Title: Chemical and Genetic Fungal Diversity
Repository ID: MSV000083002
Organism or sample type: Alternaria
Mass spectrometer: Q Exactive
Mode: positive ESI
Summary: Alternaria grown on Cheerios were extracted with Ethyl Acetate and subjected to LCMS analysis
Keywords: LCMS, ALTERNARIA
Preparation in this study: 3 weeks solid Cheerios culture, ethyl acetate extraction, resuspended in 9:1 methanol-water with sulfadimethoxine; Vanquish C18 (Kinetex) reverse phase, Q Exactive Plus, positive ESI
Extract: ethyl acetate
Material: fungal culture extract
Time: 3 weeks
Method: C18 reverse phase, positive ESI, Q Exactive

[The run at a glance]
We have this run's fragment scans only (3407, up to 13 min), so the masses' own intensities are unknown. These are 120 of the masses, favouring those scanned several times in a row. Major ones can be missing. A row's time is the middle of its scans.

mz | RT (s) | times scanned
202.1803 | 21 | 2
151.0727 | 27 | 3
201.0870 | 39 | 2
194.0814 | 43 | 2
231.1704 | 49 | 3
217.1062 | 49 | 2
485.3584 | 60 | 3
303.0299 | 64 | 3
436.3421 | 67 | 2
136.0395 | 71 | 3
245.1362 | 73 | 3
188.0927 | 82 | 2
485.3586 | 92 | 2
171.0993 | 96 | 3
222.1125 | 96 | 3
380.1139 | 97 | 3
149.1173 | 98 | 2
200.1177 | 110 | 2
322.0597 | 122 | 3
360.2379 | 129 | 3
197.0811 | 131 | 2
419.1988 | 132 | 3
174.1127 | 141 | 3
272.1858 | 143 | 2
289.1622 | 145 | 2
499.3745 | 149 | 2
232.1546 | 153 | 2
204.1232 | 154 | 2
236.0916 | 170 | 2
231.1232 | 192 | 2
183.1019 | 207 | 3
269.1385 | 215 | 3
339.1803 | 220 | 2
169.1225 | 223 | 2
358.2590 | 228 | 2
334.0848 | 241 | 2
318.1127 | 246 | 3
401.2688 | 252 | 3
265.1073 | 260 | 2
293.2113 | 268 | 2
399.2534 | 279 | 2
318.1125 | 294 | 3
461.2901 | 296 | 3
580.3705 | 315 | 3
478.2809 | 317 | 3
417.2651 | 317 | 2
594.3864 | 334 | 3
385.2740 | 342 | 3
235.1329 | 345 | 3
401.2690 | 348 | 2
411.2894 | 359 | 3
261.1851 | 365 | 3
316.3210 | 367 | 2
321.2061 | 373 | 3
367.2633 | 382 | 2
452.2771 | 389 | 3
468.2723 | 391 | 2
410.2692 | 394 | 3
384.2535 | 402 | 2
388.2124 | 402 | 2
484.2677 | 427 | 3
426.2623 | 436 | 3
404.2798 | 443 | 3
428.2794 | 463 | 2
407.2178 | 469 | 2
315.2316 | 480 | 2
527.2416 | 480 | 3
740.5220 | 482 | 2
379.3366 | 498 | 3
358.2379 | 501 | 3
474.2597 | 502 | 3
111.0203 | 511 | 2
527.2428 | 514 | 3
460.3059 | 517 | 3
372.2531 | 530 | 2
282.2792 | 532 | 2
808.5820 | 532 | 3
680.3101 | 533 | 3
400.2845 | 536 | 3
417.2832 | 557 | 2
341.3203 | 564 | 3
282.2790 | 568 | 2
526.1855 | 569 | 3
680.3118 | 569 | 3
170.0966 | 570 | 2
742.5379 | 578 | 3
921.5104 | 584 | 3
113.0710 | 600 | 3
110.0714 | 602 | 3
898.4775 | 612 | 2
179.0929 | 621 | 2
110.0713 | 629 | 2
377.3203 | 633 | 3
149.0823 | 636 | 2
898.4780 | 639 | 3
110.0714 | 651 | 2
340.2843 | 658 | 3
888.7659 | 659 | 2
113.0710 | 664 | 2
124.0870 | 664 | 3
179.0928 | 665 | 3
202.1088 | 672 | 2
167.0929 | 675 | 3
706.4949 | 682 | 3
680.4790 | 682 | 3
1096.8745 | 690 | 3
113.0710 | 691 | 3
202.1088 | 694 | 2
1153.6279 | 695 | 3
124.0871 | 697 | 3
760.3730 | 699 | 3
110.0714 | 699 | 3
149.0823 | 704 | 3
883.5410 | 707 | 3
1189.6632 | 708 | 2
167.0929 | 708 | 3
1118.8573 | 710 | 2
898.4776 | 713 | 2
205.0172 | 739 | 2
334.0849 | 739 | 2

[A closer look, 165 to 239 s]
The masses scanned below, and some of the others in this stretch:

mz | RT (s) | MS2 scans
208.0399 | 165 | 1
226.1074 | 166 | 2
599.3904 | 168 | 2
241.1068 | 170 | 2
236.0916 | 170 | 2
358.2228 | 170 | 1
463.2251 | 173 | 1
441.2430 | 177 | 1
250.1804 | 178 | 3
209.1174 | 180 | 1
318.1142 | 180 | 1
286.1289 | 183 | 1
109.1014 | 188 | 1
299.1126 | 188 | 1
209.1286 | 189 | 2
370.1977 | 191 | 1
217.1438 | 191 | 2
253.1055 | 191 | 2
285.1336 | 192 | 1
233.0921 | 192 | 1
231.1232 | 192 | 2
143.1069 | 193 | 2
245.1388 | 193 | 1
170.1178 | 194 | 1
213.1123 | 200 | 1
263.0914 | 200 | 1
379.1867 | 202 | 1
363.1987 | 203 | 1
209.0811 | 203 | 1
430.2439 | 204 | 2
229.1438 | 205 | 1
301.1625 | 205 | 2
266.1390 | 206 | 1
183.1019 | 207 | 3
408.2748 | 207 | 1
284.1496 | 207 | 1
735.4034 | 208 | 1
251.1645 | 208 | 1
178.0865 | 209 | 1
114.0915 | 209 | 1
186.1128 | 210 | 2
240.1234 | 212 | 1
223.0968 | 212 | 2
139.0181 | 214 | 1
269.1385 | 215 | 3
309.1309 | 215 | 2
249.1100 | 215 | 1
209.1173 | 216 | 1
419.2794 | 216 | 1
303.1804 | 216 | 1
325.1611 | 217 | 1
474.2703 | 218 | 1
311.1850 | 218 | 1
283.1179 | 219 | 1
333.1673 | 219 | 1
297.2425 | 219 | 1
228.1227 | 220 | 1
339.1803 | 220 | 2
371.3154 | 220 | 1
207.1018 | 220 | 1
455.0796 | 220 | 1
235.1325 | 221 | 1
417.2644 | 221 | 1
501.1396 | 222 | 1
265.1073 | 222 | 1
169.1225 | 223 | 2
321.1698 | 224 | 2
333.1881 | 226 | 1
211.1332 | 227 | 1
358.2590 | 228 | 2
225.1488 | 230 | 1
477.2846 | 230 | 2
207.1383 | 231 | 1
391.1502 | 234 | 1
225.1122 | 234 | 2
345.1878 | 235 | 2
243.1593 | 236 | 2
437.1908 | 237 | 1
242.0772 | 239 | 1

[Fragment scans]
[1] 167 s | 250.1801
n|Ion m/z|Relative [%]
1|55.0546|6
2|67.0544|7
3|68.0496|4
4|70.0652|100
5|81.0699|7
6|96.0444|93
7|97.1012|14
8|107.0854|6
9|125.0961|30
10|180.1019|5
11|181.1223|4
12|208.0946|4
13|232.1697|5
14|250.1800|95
Tentatively 1-(2,3-dihydro-1H-pyrrol-1-yl)-2-methyldec-8-ene-1,3-dione, CC=CCCCCC(=O)C(C)C(=O)N1C=CCC1 (C15H23NO2, [M+H]+). Likely class: Organooxygen compounds.
Structure candidates for C15H23NO2 [M+H]+, most likely first:
1-(2,3-dihydro-1H-pyrrol-1-yl)-2-methyldec-8-ene-1,3-dione, CC=CCCCCC(=O)C(C)C(=O)N1C=CCC1 (0.51)
none of these (0.49)
Peaks:
m/z 55.0546 C4H7+
m/z 67.0544 C5H7+
m/z 68.0496 C4H6N+
m/z 70.0652 C4H8N+
m/z 81.0699 C6H9+
m/z 96.0444 C5H6NO+
m/z 97.1012 C7H13+
m/z 107.0854 C8H11+
m/z 125.0961 C8H13O+
m/z 180.1019 C10H14NO2+
m/z 181.1223 C11H17O2+
m/z 232.1697 C15H22NO+
m/z 250.1800 precursor

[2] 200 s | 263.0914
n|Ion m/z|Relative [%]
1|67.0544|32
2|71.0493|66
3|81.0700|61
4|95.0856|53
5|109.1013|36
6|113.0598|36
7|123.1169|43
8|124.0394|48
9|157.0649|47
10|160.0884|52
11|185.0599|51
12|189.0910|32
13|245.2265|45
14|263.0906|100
Ion formula probably C14H15O5+.
Peaks:
m/z 67.0544 C5H7+
m/z 71.0493 C4H7O+
m/z 81.0700 C6H9+
m/z 95.0856 C7H11+
m/z 113.0598 C6H9O2+
m/z 157.0649 C11H9O+
m/z 160.0884 C11H12O+•
m/z 185.0599 C12H9O2+
m/z 189.0910 C12H13O2+
m/z 263.0906 precursor

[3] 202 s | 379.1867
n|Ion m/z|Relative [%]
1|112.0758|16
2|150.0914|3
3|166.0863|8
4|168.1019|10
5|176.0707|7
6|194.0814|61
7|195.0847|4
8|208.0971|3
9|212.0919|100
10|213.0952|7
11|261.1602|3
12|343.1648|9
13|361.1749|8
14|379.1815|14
Ion formula probably C19H27N2O6+.
Peaks:
m/z 112.0758 C6H10NO+
m/z 166.0863 C9H12NO2+
m/z 168.1019 C9H14NO2+
m/z 176.0707 C10H10NO2+
m/z 194.0814 C10H12NO3+
m/z 212.0919 C10H14NO4+
m/z 343.1648 C19H23N2O4+
m/z 361.1749 C19H25N2O5+

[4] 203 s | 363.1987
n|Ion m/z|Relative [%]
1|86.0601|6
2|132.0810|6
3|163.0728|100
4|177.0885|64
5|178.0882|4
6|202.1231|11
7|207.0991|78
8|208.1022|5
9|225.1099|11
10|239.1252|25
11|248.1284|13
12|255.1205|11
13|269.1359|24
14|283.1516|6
C13H27N6O6+; most likely C13H26N6O6 as [M+H]+. No structure assigned.
Structure candidates for C13H26N6O6 [M+H]+, most likely first:
COCN(CO)c1nc(N(CO)COC)nc(N(COC)COC)n1 (0.46)
COCN(COC)c1nc(N(CO)CO)nc(N(COC)COC)n1 (0.23)
none of these (0.31)
Peaks:
m/z 86.0601 C4H8NO+
m/z 132.0810 C9H10N+
m/z 163.0728 C6H7N6+
m/z 177.0885 C7H9N6+
m/z 269.1359 C10H17N6O3+
m/z 283.1516 C11H19N6O3+

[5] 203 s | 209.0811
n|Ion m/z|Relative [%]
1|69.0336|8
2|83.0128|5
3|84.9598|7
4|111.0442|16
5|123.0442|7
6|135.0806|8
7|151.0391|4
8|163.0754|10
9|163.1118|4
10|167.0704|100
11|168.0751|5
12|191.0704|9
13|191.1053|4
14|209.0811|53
The ion is C11H13O4+.
Peaks:
m/z 69.0336 C4H5O+
m/z 83.0128 C4H3O2+
m/z 111.0442 C6H7O2+
m/z 123.0442 C7H7O2+
m/z 135.0806 C9H11O+
m/z 163.0754 C10H11O2+
m/z 167.0704 C9H11O3+
m/z 191.0704 C11H11O3+
m/z 209.0811 precursor

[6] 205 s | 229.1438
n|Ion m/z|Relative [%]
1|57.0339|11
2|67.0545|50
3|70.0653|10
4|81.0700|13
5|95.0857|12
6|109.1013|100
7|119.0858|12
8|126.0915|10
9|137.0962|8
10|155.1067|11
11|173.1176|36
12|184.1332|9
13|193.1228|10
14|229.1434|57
Best formula C12H20O4 as [M+H]+; not identified further.
Peaks:
m/z 57.0339 C3H5O+
m/z 67.0545 C5H7+
m/z 81.0700 C6H9+
m/z 95.0857 C7H11+
m/z 109.1013 C8H13+
m/z 119.0858 C9H11+
m/z 137.0962 C9H13O+
m/z 155.1067 C9H15O2+
m/z 173.1176 C9H17O3+
m/z 193.1228 C12H17O2+
m/z 229.1434 precursor

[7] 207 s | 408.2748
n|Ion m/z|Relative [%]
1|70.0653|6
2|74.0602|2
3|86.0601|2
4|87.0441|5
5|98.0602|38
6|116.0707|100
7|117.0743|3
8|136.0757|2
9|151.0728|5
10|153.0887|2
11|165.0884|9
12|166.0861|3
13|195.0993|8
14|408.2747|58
Ion formula probably C23H38NO5+.
Peaks:
m/z 70.0653 C4H8N+
m/z 87.0441 C4H7O2+
m/z 98.0602 C5H8NO+
m/z 116.0707 C5H10NO2+
m/z 408.2747 precursor

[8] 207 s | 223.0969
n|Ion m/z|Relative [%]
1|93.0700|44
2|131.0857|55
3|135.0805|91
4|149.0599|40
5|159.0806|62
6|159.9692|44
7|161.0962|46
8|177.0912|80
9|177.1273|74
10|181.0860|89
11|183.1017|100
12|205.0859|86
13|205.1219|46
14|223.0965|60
The ion is C12H15O4+.
Peaks:
m/z 93.0700 C7H9+
m/z 131.0857 C10H11+
m/z 135.0805 C9H11O+
m/z 149.0599 C9H9O2+
m/z 159.0806 C11H11O+
m/z 161.0962 C11H13O+
m/z 177.0912 C11H13O2+
m/z 181.0860 C10H13O3+
m/z 205.0859 C12H13O3+
m/z 223.0965 precursor

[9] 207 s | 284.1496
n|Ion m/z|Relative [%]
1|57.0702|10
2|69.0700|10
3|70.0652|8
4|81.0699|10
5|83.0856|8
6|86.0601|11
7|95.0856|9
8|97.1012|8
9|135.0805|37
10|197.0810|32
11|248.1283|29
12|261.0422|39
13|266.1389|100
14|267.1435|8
The ion is C14H22NO5+.
Peaks:
m/z 57.0702 C4H9+
m/z 69.0700 C5H9+
m/z 70.0652 C4H8N+
m/z 81.0699 C6H9+
m/z 83.0856 C6H11+
m/z 86.0601 C4H8NO+
m/z 95.0856 C7H11+
m/z 97.1012 C7H13+
m/z 135.0805 C9H11O+
m/z 197.0810 C10H13O4+
m/z 248.1283 C14H18NO3+
m/z 266.1389 C14H20NO4+

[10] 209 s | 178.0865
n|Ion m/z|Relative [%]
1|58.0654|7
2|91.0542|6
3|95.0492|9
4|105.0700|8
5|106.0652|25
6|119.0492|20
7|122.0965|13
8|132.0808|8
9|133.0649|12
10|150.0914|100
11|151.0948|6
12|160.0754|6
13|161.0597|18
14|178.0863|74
The ion is C10H12NO2+.
Peaks:
m/z 58.0654 C3H8N+
m/z 91.0542 C7H7+
m/z 95.0492 C6H7O+
m/z 105.0700 C8H9+
m/z 106.0652 C7H8N+
m/z 119.0492 C8H7O+
m/z 122.0965 C8H12N+
m/z 132.0808 C9H10N+
m/z 133.0649 C9H9O+
m/z 150.0914 C9H12NO+
m/z 160.0754 C10H10NO+
m/z 161.0597 C10H9O2+
m/z 178.0863 precursor

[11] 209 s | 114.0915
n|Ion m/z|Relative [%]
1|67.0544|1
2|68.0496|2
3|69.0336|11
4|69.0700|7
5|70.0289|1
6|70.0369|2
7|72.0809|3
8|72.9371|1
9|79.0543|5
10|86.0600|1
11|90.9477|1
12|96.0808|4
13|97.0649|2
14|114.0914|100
The ion is C6H12NO+.
Peaks:
m/z 67.0544 C5H7+
m/z 68.0496 C4H6N+
m/z 69.0336 C4H5O+
m/z 69.0700 C5H9+
m/z 70.0289 C3H4NO+
m/z 72.0809 C4H10N+
m/z 79.0543 C6H7+
m/z 86.0600 C4H8NO+
m/z 96.0808 C6H10N+
m/z 97.0649 C6H9O+
m/z 114.0914 precursor

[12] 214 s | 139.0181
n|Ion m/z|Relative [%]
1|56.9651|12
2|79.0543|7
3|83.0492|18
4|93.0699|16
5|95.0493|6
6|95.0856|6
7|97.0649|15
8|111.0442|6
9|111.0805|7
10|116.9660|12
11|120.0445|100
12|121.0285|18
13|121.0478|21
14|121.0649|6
No confident formula. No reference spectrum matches.

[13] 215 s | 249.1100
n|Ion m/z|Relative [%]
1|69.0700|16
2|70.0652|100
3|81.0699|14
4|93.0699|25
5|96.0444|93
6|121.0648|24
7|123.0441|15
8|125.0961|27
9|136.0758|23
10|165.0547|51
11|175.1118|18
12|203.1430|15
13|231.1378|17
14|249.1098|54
Low-mass fragments fit 125.0961 C8H13O+, 123.0441 C7H7O2+, 121.0648 C8H9O+, 96.0444 C5H6NO+, 93.0699 C7H9+, 81.0699 C6H9+, 70.0652 C4H8N+, 69.0700 C5H9+. Commonly read as 70.0652 (proline immonium), though other structures fit. No confident formula. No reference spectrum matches.

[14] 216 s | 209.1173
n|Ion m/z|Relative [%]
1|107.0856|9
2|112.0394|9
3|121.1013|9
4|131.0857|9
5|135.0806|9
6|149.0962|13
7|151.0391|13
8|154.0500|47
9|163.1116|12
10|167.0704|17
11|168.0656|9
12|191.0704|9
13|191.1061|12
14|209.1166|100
Precursor loses H2O to 191.1061, C3H6 to 167.0704, CH2O2 to 163.1116, C2H4O2 to 149.0962. Low-mass fragments fit 163.1116 C11H15O+, 149.0962 C10H13O+, 135.0806 C9H11O+, 131.0857 C10H11+, 121.1013 C9H13+, 107.0856 C8H11+. No confident formula. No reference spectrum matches.

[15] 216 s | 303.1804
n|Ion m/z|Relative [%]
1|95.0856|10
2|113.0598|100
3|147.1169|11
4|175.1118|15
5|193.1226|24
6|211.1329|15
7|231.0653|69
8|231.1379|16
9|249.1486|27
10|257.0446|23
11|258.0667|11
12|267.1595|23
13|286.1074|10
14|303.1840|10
Ion formula probably C15H27O6+. This scan alone may not settle the call.
Structure candidates for C15H26O6 [M+H]+, most likely first:
ascr#3, CC(CCCCC=CC(=O)O)OC1OC(C)C(O)CC1O (0.11)
oscr#3, CC1OC(OCCCCCCC=CC(=O)O)C(O)CC1O (0.03)
none of these (0.86)
Peaks:
m/z 95.0856 C7H11+
m/z 113.0598 C6H9O2+
m/z 147.1169 C11H15+
m/z 175.1118 C12H15O+
m/z 193.1226 C12H17O2+
m/z 211.1329 C12H19O3+
m/z 231.1379 C15H19O2+
m/z 249.1486 C15H21O3+
m/z 267.1595 C15H23O4+
m/z 303.1840 precursor

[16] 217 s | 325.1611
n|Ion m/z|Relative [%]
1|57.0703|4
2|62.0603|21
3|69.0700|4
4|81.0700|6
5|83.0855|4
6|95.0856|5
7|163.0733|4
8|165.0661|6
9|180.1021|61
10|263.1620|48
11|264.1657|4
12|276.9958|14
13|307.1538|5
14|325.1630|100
Low-mass fragments fit 95.0856 C7H11+, 83.0855 C6H11+, 81.0700 C6H9+, 69.0700 C5H9+, 62.0603 C2H8NO+, 57.0703 C4H9+. No confident formula. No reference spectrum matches.

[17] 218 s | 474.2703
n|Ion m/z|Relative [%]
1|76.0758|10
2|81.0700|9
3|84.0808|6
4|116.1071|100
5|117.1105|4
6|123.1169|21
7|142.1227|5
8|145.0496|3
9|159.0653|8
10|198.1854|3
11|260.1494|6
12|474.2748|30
Ion formula probably C23H40NO9+.
Peaks:
m/z 76.0758 C3H10NO+
m/z 81.0700 C6H9+
m/z 84.0808 C5H10N+
m/z 116.1071 C6H14NO+
m/z 123.1169 C9H15+
m/z 142.1227 C8H16NO+
m/z 159.0653 C7H11O4+
m/z 260.1494 C12H22NO5+
m/z 474.2748 precursor

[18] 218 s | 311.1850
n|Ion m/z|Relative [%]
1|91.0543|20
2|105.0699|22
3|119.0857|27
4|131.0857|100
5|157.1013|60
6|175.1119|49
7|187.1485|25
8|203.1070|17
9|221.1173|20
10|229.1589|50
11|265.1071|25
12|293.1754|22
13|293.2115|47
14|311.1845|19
C17H27O5+; most likely C17H26O5 as [M+H]+. No structure assigned. This scan alone may not settle the call.
Peaks:
m/z 91.0543 C7H7+
m/z 105.0699 C8H9+
m/z 119.0857 C9H11+
m/z 131.0857 C10H11+
m/z 157.1013 C12H13+
m/z 175.1119 C12H15O+
m/z 187.1485 C14H19+
m/z 221.1173 C13H17O3+
m/z 229.1589 C16H21O+
m/z 293.1754 C17H25O4+
m/z 311.1845 precursor

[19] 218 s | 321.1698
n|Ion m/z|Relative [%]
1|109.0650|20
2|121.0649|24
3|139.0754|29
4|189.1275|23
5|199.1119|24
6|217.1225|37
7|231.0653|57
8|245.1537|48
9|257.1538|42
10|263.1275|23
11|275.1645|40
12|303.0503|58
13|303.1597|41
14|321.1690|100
C18H25O5+; most likely C18H24O5 as [M+H]+. No structure assigned. This scan alone may not settle the call.
Peaks:
m/z 109.0650 C7H9O+
m/z 121.0649 C8H9O+
m/z 139.0754 C8H11O2+
m/z 189.1275 C13H17O+
m/z 199.1119 C14H15O+
m/z 217.1225 C14H17O2+
m/z 245.1537 C16H21O2+
m/z 257.1538 C17H21O2+
m/z 263.1275 C15H19O4+
m/z 275.1645 C17H23O3+
m/z 303.1597 C18H23O4+
m/z 321.1690 precursor

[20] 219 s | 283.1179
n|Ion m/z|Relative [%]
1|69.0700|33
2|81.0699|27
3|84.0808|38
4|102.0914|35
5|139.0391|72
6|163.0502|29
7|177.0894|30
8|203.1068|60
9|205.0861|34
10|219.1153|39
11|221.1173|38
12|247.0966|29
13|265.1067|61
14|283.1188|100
Precursor loses H2O to 265.1067, 2 H2O to 247.0966. Low-mass fragments fit 139.0391 C7H7O3+, 102.0914 C5H12NO+, 84.0808 C5H10N+, 81.0699 C6H9+, 69.0700 C5H9+. Commonly read as 84.0808 (lysine or pipecolate immonium), though other structures fit. No confident formula. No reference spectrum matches.

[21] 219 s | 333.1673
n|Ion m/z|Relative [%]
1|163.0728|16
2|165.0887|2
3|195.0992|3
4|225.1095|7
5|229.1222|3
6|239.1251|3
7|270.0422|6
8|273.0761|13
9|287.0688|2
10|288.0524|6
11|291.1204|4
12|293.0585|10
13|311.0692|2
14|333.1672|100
Appears at about the same time as scan 18, and the two masses fit one molecule, C17H26O5, as [M+H]+ there and [M+Na]+ here. Without that clue: Precursor loses C3H6 to 291.1204. No confident formula. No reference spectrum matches.

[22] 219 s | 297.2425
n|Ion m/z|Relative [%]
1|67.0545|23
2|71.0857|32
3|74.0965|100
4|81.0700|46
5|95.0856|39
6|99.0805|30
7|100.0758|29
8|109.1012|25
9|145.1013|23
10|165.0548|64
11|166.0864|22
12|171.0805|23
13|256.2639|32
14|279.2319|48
The ion is C18H33O3+.
Peaks:
m/z 67.0545 C5H7+
m/z 71.0857 C5H11+
m/z 81.0700 C6H9+
m/z 95.0856 C7H11+
m/z 99.0805 C6H11O+
m/z 109.1012 C8H13+
m/z 145.1013 C11H13+
m/z 279.2319 C18H31O2+

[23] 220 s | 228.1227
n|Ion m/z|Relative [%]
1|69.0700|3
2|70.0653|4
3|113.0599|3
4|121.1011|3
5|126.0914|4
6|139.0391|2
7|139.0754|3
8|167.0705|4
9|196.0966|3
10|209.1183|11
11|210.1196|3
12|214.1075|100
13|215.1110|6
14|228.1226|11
Candidate ion formulas, none certain: C11H18NO4+, score 0.40. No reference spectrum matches.

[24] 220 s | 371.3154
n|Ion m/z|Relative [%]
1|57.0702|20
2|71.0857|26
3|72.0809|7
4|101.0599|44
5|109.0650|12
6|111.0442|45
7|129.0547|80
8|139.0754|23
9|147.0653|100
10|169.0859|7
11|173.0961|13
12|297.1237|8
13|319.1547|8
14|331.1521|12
Likely Di(2-ethylhexyl) adipate, CCCCC(CC)COC(=O)CCCCC(=O)OCC(CC)CCCC (C22H42O4, [M+H]+). Likely class: Fatty Acyls.
Structure candidates for C22H42O4 [M+H]+, most likely first:
Di(2-ethylhexyl) adipate, CCCCC(CC)COC(=O)CCCCC(=O)OCC(CC)CCCC (0.84)
none of these (0.16)
Peaks:
m/z 57.0702 C4H9+ (piece *CCCC)
m/z 71.0857 C5H11+
m/z 101.0599 C5H9O2+
m/z 109.0650 C7H9O+
m/z 111.0442 C6H7O2+
m/z 129.0547 C6H9O3+
m/z 139.0754 C8H11O2+
m/z 147.0653 C6H11O4+
m/z 169.0859 C9H13O3+

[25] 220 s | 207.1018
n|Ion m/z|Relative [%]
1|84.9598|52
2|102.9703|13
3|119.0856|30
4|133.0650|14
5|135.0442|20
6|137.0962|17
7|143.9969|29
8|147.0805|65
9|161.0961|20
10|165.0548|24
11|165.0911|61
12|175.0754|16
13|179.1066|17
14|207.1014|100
Precursor loses C2H2O to 165.0911, C3H6 to 165.0548, CH2O2 to 161.0961, C2H4O2 to 147.0805. Low-mass fragments fit 137.0962 C9H13O+, 119.0856 C9H11+. No confident formula. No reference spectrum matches.

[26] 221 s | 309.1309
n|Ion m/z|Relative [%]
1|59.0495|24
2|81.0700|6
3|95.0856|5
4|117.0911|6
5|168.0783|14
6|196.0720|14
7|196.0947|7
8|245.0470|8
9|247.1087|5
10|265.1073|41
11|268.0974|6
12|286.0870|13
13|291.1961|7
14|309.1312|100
Ion formula probably C14H22NaO6+. Another ion of the same compound would help confirm this.

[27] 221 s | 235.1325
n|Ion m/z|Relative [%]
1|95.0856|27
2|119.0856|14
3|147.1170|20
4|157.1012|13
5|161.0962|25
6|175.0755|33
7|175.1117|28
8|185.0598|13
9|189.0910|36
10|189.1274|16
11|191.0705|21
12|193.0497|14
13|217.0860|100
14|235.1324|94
The ion is C14H19O3+. Likely class: Pyrans. Possibly formed in the source.
Peaks:
m/z 95.0856 C7H11+
m/z 119.0856 C9H11+
m/z 147.1170 C11H15+
m/z 157.1012 C12H13+
m/z 161.0962 C11H13O+
m/z 175.0755 C11H11O2+
m/z 175.1117 C12H15O+
m/z 189.0910 C12H13O2+
m/z 189.1274 C13H17O+
m/z 191.0705 C11H11O3+
m/z 235.1324 precursor

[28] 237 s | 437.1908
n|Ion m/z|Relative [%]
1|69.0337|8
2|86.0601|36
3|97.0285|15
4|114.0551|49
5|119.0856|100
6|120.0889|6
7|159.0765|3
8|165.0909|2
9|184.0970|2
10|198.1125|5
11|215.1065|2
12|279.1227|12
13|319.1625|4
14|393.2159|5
Low-mass fragments fit 119.0856 C9H11+, 114.0551 C5H8NO2+, 97.0285 C5H5O2+, 86.0601 C4H8NO+, 69.0337 C4H5O+. No confident formula. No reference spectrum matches.

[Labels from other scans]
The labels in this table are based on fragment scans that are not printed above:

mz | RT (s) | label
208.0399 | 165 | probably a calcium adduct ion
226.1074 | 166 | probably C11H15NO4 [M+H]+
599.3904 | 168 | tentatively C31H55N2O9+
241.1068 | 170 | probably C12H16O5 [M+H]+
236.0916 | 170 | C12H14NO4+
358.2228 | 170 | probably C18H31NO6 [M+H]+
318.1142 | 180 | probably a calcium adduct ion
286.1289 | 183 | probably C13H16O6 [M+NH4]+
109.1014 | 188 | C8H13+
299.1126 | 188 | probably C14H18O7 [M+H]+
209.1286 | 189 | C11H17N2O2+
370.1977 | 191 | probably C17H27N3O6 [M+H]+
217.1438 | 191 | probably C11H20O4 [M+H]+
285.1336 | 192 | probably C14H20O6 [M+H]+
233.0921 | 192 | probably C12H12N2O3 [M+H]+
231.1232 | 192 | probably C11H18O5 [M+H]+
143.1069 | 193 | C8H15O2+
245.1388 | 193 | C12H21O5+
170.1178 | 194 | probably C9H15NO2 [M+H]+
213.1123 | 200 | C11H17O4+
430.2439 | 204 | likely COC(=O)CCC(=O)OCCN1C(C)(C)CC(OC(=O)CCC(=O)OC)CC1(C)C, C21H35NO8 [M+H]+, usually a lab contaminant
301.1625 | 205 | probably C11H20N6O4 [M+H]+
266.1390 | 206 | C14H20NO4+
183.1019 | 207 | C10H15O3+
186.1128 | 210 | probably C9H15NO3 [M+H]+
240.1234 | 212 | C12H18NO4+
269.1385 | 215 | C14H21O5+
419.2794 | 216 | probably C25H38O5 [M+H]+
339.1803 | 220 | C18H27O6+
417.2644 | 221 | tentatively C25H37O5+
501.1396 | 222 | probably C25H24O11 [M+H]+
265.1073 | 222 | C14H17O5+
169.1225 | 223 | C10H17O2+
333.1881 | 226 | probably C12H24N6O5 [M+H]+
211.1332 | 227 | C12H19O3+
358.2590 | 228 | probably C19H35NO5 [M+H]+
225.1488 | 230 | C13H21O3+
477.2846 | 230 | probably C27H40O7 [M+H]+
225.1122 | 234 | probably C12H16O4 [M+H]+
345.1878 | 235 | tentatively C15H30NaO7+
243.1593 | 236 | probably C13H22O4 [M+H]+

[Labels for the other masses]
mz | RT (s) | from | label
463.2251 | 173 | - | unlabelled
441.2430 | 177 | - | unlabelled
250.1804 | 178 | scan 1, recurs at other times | tentatively 1-(2,3-dihydro-1H-pyrrol-1-yl)-2-methyldec-8-ene-1,3-dione, C15H23NO2 [M+H]+ (perhaps background, or a peak's tail)
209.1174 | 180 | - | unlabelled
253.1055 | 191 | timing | probably [M+Na]+ of the molecule that gives 231.1232 (C11H18O5)
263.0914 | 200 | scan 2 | tentatively C14H15O5+
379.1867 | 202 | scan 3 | tentatively C19H27N2O6+
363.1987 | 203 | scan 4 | probably C13H26N6O6 [M+H]+
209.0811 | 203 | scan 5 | C11H13O4+
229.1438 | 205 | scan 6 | probably C12H20O4 [M+H]+
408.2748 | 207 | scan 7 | tentatively C23H38NO5+
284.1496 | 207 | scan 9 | C14H22NO5+
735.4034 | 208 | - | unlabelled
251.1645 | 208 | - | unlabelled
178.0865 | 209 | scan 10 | C10H12NO2+
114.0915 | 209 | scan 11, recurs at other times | C6H12NO+ (perhaps background, or a peak's tail)
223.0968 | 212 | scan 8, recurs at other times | C12H15O4+ (perhaps background, or a peak's tail)
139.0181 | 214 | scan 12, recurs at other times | unlabelled (perhaps background, or a peak's tail)
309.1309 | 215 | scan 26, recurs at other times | tentatively C14H22NaO6+ (perhaps background, or a peak's tail)
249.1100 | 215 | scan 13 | unlabelled
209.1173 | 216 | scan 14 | unlabelled
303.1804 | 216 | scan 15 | tentatively C15H27O6+
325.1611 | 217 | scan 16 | unlabelled
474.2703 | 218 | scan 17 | tentatively C23H40NO9+
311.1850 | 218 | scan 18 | probably C17H26O5 [M+H]+
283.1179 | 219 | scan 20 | unlabelled
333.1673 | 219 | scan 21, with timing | probably [M+Na]+ of the molecule that gives 311.1850 (C17H26O5)
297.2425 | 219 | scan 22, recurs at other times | C18H33O3+ (perhaps background, or a peak's tail)
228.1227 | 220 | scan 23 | unlabelled
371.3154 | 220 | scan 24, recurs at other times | likely Di(2-ethylhexyl) adipate, C22H42O4 [M+H]+, usually a lab contaminant (perhaps background, or a peak's tail)
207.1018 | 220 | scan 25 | unlabelled
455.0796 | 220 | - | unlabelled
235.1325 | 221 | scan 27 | C14H19O3+
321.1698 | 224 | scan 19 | probably C18H24O5 [M+H]+
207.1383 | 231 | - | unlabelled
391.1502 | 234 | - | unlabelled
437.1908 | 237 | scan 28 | unlabelled
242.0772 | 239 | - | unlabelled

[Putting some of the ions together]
- At 192 s, 2 masses probably come from one molecule, C11H18O5: 231.1232 [M+H]+ and 253.1055 [M+Na]+.
- At 218 s, 2 masses probably come from one molecule, C17H26O5: 311.1850 [M+H]+ and 333.1673 [M+Na]+.